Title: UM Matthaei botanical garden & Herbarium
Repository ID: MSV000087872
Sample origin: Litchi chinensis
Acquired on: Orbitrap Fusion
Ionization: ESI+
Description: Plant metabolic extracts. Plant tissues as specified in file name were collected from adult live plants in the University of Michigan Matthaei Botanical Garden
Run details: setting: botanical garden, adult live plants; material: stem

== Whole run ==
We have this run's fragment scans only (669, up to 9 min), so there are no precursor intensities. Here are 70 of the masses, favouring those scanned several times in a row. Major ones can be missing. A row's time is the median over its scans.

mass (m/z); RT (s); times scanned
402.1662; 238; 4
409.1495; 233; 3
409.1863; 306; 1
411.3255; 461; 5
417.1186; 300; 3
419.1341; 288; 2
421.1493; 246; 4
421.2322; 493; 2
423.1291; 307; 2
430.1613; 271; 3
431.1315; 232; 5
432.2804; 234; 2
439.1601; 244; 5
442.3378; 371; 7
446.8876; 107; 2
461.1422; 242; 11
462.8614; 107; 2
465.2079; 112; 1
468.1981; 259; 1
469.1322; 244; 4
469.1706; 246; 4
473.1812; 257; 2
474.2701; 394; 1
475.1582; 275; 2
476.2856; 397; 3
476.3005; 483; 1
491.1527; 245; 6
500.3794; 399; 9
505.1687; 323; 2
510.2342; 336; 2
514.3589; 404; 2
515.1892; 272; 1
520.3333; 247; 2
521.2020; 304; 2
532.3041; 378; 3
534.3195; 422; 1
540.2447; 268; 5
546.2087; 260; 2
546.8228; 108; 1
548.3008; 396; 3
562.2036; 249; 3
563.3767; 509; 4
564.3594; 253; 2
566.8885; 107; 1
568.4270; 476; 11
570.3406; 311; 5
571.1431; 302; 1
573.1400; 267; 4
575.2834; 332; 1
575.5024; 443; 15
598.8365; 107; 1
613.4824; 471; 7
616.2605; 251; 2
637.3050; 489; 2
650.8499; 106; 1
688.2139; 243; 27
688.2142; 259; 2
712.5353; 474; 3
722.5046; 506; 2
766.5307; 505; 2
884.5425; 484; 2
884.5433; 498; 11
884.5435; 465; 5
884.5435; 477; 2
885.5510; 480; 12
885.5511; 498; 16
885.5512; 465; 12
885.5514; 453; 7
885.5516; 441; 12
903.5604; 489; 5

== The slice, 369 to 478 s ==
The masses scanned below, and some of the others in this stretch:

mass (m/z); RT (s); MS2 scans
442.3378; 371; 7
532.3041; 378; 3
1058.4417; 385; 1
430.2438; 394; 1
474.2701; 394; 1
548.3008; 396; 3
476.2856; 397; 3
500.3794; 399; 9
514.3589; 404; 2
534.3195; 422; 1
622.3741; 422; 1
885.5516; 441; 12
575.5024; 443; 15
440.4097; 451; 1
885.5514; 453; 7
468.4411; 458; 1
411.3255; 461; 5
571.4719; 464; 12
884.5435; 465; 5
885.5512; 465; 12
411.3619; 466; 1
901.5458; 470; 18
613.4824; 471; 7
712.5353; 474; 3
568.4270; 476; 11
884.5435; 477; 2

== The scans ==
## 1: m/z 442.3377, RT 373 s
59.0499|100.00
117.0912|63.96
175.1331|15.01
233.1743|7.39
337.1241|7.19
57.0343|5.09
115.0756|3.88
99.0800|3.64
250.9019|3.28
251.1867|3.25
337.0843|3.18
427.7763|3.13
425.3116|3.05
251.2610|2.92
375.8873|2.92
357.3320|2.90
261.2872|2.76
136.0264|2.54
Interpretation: Likely PPG (7), CC(O)COC(C)COC(C)COC(C)COC(C)COC(C)COC(C)CO (C21H44O8, [M+NH4]+). Class: Organooxygen compounds.
Peak assignments: 57.0343 = C3H5O+ | 59.0499 = C3H7O+ | 117.0912 = C6H13O2+ | 175.1331 = C9H19O3+ | 233.1743 = C12H25O4+
Structure candidates for C21H44O8 [M+NH4]+, most likely first: PPG (7), CC(O)COC(C)COC(C)COC(C)COC(C)COC(C)COC(C)CO 0.85 | CC(O)COCC(C)OCC(C)OCC(C)OCC(C)OCC(C)OCC(C)O 0.03 | not listed 0.12

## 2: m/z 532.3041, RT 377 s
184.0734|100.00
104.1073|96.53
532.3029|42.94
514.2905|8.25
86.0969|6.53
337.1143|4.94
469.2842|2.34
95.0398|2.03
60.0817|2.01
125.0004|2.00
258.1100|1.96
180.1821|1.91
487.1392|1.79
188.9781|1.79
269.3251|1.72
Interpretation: Likely the lipid PC 18:3 (C26H46NO8P, [M+H]+).
Peak assignments: 86.0969 = C5H12N+ | 104.1073 = C5H14NO+ | 184.0734 = C5H15NO4P+ | 532.3029 = C26H47NO8P+ (precursor)

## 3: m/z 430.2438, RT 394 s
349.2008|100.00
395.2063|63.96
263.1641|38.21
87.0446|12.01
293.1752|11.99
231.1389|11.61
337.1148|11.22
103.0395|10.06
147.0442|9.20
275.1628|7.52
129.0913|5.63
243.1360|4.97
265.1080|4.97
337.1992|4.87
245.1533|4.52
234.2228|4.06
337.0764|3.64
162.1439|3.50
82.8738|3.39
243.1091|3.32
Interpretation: Likely formula C21H32O8 ([M+NH4]+, ion C21H36NO8+).
Peak assignments: 87.0446 = C4H7O2+ | 103.0395 = C4H7O3+ | 129.0913 = C7H13O2+ | 147.0442 = C9H7O2+ | 231.1389 = C15H19O2+ | 234.2228 = C16H28N+ | 263.1641 = C16H23O3+ | 293.1752 = C17H25O4+ | 349.2008 = C20H29O5+ | 395.2063 = C21H31O7+ (loss of H2O + NH3)

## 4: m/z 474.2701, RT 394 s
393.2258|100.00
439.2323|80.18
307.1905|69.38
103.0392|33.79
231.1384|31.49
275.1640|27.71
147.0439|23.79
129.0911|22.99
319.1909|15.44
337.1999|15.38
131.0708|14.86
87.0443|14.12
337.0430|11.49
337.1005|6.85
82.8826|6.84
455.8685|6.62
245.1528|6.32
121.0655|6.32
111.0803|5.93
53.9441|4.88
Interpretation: Likely formula C23H36O9 ([M+NH4]+, ion C23H40NO9+).
Peak assignments: 87.0443 = C4H7O2+ | 103.0392 = C4H7O3+ | 111.0803 = C7H11O+ | 121.0655 = C8H9O+ | 129.0911 = C7H13O2+ | 131.0708 = C6H11O3+ | 147.0439 = C9H7O2+ | 231.1384 = C15H19O2+ | 245.1528 = C16H21O2+ | 307.1905 = C18H27O4+ | 337.1999 = C19H29O5+ | 393.2258 = C22H33O6+ | 439.2323 = C23H35O8+ (loss of H2O + NH3)

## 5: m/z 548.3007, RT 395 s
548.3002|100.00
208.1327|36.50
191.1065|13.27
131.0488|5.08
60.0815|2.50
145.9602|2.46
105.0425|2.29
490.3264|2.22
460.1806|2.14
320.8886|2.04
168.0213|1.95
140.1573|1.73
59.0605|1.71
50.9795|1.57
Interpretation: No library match. Formula candidates: C33H42NO6+, score 0.62. Under C33H42NO6+: fragments: 208.1327 C12H18NO2+, 191.1065 C12H15O2+, 131.0488 C9H7O+, 60.0815 C3H10N+.

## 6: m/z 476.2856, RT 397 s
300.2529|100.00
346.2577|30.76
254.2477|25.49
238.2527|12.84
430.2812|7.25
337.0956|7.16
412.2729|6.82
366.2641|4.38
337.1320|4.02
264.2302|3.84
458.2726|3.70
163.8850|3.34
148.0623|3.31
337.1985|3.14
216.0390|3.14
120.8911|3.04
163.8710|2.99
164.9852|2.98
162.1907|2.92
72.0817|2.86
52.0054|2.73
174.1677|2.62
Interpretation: Likely formula C23H41NO9 ([M+H]+, ion C23H42NO9+).
Peak assignments: 238.2527 = C16H32N+ | 254.2477 = C16H32NO+ | 300.2529 = C17H34NO3+ | 346.2577 = C18H36NO5+ | 366.2641 = C21H36NO4+ | 430.2812 = C22H40NO7+ (loss of CH2O2)

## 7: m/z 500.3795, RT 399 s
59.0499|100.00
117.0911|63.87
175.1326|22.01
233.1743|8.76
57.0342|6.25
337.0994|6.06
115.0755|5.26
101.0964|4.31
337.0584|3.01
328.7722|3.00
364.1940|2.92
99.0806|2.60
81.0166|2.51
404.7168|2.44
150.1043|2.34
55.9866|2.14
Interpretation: Likely PPG (8), CC(O)COC(C)COC(C)COC(C)COC(C)COC(C)COC(C)COC(C)CO (C24H50O9, [M+NH4]+). Class: Organooxygen compounds.
Peak assignments: 57.0342 = C3H5O+ | 59.0499 = C3H7O+ | 101.0964 = C6H13O+ | 115.0755 = C6H11O2+ | 117.0911 = C6H13O2+ | 175.1326 = C9H19O3+ | 233.1743 = C12H25O4+
Structure candidates for C24H50O9 [M+NH4]+, most likely first: PPG (8), CC(O)COC(C)COC(C)COC(C)COC(C)COC(C)COC(C)COC(C)CO 0.72 | CC(O)COC(C)COC(C)COC(C)COCC(C)OCC(C)OCC(C)OCC(C)O 0.06 | not listed 0.22

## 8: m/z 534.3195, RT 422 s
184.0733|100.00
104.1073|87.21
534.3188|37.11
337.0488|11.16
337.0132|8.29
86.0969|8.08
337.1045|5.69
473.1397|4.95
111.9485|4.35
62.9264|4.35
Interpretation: Likely the lipid PC 18:2 (C26H48NO8P, [M+H]+).
Peak assignments: 86.0969 = C5H12N+ | 104.1073 = C5H14NO+ | 184.0733 = C5H15NO4P+ | 337.1045 = C13H22O8P+ | 534.3188 = C26H49NO8P+ (precursor)

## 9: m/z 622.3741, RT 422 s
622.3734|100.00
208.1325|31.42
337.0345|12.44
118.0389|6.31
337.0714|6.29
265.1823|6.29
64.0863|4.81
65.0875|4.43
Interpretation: Best ion formula, uncertain: C37H52NO7+.
Peak assignments: 208.1325 = C12H18NO2+ | 265.1823 = C19H23N+• | 337.0714 = C19H13O6+ | 622.3734 = C37H52NO7+ (precursor)
Structure candidates for C37H53NO8 [M+H-H2O]+, most likely first: Moxidectin, CON=C1CC2(CC3CC(CC=C(C)CC(C)C=CC=C4COC5C(O)C(C)=CC(C(=O)O3)C45O)O2)OC(C(C)=CC(C)C)C1C 0.10 | not listed 0.90

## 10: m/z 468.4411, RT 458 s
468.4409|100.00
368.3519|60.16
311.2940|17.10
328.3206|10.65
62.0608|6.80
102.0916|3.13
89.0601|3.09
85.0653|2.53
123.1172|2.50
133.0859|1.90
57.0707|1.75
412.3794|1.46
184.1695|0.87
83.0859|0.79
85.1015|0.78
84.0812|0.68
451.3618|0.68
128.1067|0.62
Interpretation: Likely CCCCCCCCCCCCCCCCCC(=O)OCCN1C(C)(C)CC(O)CC1(C)C or a close isomer (C29H57NO3, [M+H]+).
Peak assignments: 62.0608 = C2H8NO+ | 85.0653 = C5H9O+ | 102.0916 = C5H12NO+ | 123.1172 = C9H15+ | 311.2940 = C20H39O2+ | 328.3206 = C20H42NO2+ | 368.3519 = C23H46NO2+ | 468.4409 = C29H58NO3+ (precursor)

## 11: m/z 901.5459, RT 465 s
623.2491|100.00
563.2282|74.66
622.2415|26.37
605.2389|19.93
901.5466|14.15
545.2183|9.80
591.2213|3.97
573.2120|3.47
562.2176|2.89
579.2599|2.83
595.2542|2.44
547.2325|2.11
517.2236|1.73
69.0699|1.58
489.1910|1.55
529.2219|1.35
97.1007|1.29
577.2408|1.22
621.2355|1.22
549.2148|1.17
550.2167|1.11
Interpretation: [M+H]+ of C55H72N4O7; a weak lead is C=CC1=C(C)C2=NC1=CC1=NC(=C(CC)C1=CO)C=c1[nH]c3c(c1C)C(=O)C(O)(C(=O)OC)C=3C1=NC(=C2)C(C)C1CCC(=O)OCC=C(C)CCCC(C)CCCC(C)CCCC(C)C or something close to it.
Peak assignments: 545.2183 = C33H29N4O4+ | 563.2282 = C33H31N4O5+ | 605.2389 = C35H33N4O6+ | 622.2415 = C35H34N4O7+• | 623.2491 = C35H35N4O7+ | 901.5466 = C55H73N4O7+ (precursor)

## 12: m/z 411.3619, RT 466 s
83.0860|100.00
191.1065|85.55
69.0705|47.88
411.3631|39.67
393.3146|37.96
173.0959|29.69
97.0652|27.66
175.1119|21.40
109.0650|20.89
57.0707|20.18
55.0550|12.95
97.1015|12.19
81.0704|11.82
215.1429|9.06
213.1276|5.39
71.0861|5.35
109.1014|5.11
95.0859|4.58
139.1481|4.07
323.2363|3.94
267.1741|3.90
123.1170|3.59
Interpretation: Best ion formula, uncertain: C29H47O+.
Peak assignments: 55.0550 = C4H7+ | 57.0707 = C4H9+ | 69.0705 = C5H9+ | 71.0861 = C5H11+ | 81.0704 = C6H9+ | 83.0860 = C6H11+ | 95.0859 = C7H11+ | 97.0652 = C6H9O+ | 97.1015 = C7H13+ | 109.0650 = C7H9O+ | 109.1014 = C8H13+ | 139.1481 = C10H19+ | 173.0959 = C12H13O+ | 175.1119 = C12H15O+ | 213.1276 = C15H17O+ | 215.1429 = C15H19O+ | 411.3631 = C29H47O+ (precursor)

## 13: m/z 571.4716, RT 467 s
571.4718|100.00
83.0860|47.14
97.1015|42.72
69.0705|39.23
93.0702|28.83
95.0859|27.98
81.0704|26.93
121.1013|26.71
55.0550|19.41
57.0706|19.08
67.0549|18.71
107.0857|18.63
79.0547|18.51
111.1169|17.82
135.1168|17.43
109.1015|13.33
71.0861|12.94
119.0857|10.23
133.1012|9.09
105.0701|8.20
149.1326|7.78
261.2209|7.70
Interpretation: Best ion formula, uncertain: C37H63O4+.
Peak assignments: 55.0550 = C4H7+ | 57.0706 = C4H9+ | 67.0549 = C5H7+ | 69.0705 = C5H9+ | 71.0861 = C5H11+ | 79.0547 = C6H7+ | 81.0704 = C6H9+ | 83.0860 = C6H11+ | 93.0702 = C7H9+ | 95.0859 = C7H11+ | 97.1015 = C7H13+ | 105.0701 = C8H9+ | 107.0857 = C8H11+ | 109.1015 = C8H13+ | 111.1169 = C8H15+ | 119.0857 = C9H11+ | 121.1013 = C9H13+ | 133.1012 = C10H13+ | 135.1168 = C10H15+ | 149.1326 = C11H17+ | 261.2209 = C18H29O+ | 571.4718 = C37H63O4+ (precursor)

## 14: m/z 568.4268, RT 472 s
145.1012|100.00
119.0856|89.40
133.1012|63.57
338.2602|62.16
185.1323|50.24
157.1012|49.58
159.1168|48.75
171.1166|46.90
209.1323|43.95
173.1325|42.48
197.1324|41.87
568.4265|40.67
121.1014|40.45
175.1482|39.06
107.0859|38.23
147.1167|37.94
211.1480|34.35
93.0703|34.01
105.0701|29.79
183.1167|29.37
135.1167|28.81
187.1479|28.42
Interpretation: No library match. Formula candidates: C38H54N3O+, score 0.16. Small ions: 173.1325 C13H17+, 171.1166 C13H15+, 159.1168 C12H15+, 157.1012 C12H13+, 147.1167 C11H15+, 145.1012 C11H13+, 135.1167 C10H15+, 133.1012 C10H13+, 121.1014 C9H13+, 119.0856 C9H11+, 107.0859 C8H11+, 105.0701 C8H9+, 93.0703 C7H9+.

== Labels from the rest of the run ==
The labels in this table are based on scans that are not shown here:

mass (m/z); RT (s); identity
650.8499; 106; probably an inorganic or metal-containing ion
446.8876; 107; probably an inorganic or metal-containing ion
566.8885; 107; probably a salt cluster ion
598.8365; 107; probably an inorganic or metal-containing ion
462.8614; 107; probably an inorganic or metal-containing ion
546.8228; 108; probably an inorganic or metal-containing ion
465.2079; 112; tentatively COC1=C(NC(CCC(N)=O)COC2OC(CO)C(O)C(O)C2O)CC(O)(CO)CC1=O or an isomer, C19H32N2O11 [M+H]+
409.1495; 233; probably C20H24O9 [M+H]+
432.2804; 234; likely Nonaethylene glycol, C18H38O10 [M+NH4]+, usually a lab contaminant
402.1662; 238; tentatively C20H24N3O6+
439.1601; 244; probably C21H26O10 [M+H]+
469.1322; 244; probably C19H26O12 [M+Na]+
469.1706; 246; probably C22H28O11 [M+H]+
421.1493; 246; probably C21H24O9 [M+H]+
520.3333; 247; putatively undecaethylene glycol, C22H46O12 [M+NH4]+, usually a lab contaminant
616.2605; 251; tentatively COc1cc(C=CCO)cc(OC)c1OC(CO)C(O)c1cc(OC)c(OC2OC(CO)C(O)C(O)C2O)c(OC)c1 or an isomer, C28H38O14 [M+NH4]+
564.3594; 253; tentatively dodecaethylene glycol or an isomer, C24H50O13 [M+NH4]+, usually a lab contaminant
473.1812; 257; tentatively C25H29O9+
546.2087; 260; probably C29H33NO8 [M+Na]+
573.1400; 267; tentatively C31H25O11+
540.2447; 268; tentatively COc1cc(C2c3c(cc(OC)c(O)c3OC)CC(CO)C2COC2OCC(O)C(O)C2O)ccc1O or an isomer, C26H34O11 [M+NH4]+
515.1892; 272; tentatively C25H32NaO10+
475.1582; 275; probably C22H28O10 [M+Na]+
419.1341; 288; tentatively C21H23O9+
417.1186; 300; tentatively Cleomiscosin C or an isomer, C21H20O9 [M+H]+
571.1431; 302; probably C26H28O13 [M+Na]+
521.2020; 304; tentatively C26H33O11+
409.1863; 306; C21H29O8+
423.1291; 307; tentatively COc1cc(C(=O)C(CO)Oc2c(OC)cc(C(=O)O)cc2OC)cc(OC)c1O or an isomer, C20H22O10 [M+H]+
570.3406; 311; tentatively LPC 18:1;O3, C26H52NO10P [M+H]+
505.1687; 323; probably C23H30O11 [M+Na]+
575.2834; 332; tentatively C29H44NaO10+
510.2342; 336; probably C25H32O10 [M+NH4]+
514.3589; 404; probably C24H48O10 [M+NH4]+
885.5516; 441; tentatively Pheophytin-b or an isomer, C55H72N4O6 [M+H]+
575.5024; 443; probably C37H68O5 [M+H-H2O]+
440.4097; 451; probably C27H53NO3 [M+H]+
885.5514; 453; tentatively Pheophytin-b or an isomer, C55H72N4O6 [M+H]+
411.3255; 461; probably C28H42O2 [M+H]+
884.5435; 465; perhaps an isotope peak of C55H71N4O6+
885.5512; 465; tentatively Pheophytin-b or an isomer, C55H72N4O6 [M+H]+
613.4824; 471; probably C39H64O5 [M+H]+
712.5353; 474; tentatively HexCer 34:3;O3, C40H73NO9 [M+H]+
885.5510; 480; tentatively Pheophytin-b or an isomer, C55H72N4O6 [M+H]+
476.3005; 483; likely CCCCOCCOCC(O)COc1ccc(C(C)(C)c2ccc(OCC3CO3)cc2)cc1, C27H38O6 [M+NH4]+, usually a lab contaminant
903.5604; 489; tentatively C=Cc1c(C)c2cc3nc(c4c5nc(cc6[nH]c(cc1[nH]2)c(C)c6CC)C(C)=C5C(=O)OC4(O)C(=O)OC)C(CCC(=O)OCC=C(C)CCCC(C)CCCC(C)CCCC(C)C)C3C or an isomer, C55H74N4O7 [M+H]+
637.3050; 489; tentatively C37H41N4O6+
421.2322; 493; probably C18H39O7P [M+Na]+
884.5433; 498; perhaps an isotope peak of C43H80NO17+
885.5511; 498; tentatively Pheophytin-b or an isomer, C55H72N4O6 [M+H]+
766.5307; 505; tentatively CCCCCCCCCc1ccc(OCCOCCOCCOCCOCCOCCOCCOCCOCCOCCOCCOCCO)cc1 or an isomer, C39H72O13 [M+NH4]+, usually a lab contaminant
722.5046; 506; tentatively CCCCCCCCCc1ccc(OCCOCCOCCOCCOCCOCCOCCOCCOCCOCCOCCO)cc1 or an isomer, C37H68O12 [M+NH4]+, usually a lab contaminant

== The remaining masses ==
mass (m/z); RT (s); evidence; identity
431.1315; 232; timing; probably [M+Na]+ of the molecule that gives 409.1495 (C20H24O9)
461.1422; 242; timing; probably [M+Na]+ of the molecule that gives 439.1601 (C21H26O10)
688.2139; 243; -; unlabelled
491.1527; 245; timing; probably [M+Na]+ of the molecule that gives 469.1706 (C22H28O11)
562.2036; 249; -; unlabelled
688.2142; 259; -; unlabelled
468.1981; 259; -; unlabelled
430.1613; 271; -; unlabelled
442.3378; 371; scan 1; likely PPG (7), C21H44O8 [M+NH4]+, usually a lab contaminant
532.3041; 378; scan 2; likely PC 18:3, C26H46NO8P [M+H]+
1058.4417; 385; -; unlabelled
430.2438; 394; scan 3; probably C21H32O8 [M+NH4]+
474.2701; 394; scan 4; probably C23H36O9 [M+NH4]+
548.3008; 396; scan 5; unlabelled
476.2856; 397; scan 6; probably C23H41NO9 [M+H]+
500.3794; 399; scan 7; likely PPG (8), C24H50O9 [M+NH4]+, usually a lab contaminant
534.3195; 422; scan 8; likely PC 18:2, C26H48NO8P [M+H]+
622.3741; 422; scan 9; tentatively C37H52NO7+
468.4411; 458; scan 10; likely CCCCCCCCCCCCCCCCCC(=O)OCCN1C(C)(C)CC(O)CC1(C)C or an isomer, C29H57NO3 [M+H]+, usually a lab contaminant
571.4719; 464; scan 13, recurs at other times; tentatively C37H63O4+ (perhaps background, or a peak's tail)
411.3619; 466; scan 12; tentatively C29H47O+
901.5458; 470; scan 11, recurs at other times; tentatively C=CC1=C(C)C2=NC1=CC1=NC(=C(CC)C1=CO)C=c1[nH]c3c(c1C)C(=O)C(O)(C(=O)OC)C=3C1=NC(=C2)C(C)C1CCC(=O)OCC=C(C)CCCC(C)CCCC(C)CCCC(C)C or an isomer, C55H72N4O7 [M+H]+ (perhaps background, or a peak's tail)
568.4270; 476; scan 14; unlabelled
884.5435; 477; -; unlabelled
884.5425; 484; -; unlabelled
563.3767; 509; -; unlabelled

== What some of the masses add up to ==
- At 233 s, 2 masses probably come from one molecule, C20H24O9: 409.1495 [M+H]+ and 431.1315 [M+Na]+.
- At 244 s, 2 masses probably come from one molecule, C21H26O10: 439.1601 [M+H]+ and 461.1422 [M+Na]+.
- At 246 s, 2 masses probably come from one molecule, C22H28O11: 469.1706 [M+H]+ and 491.1527 [M+Na]+.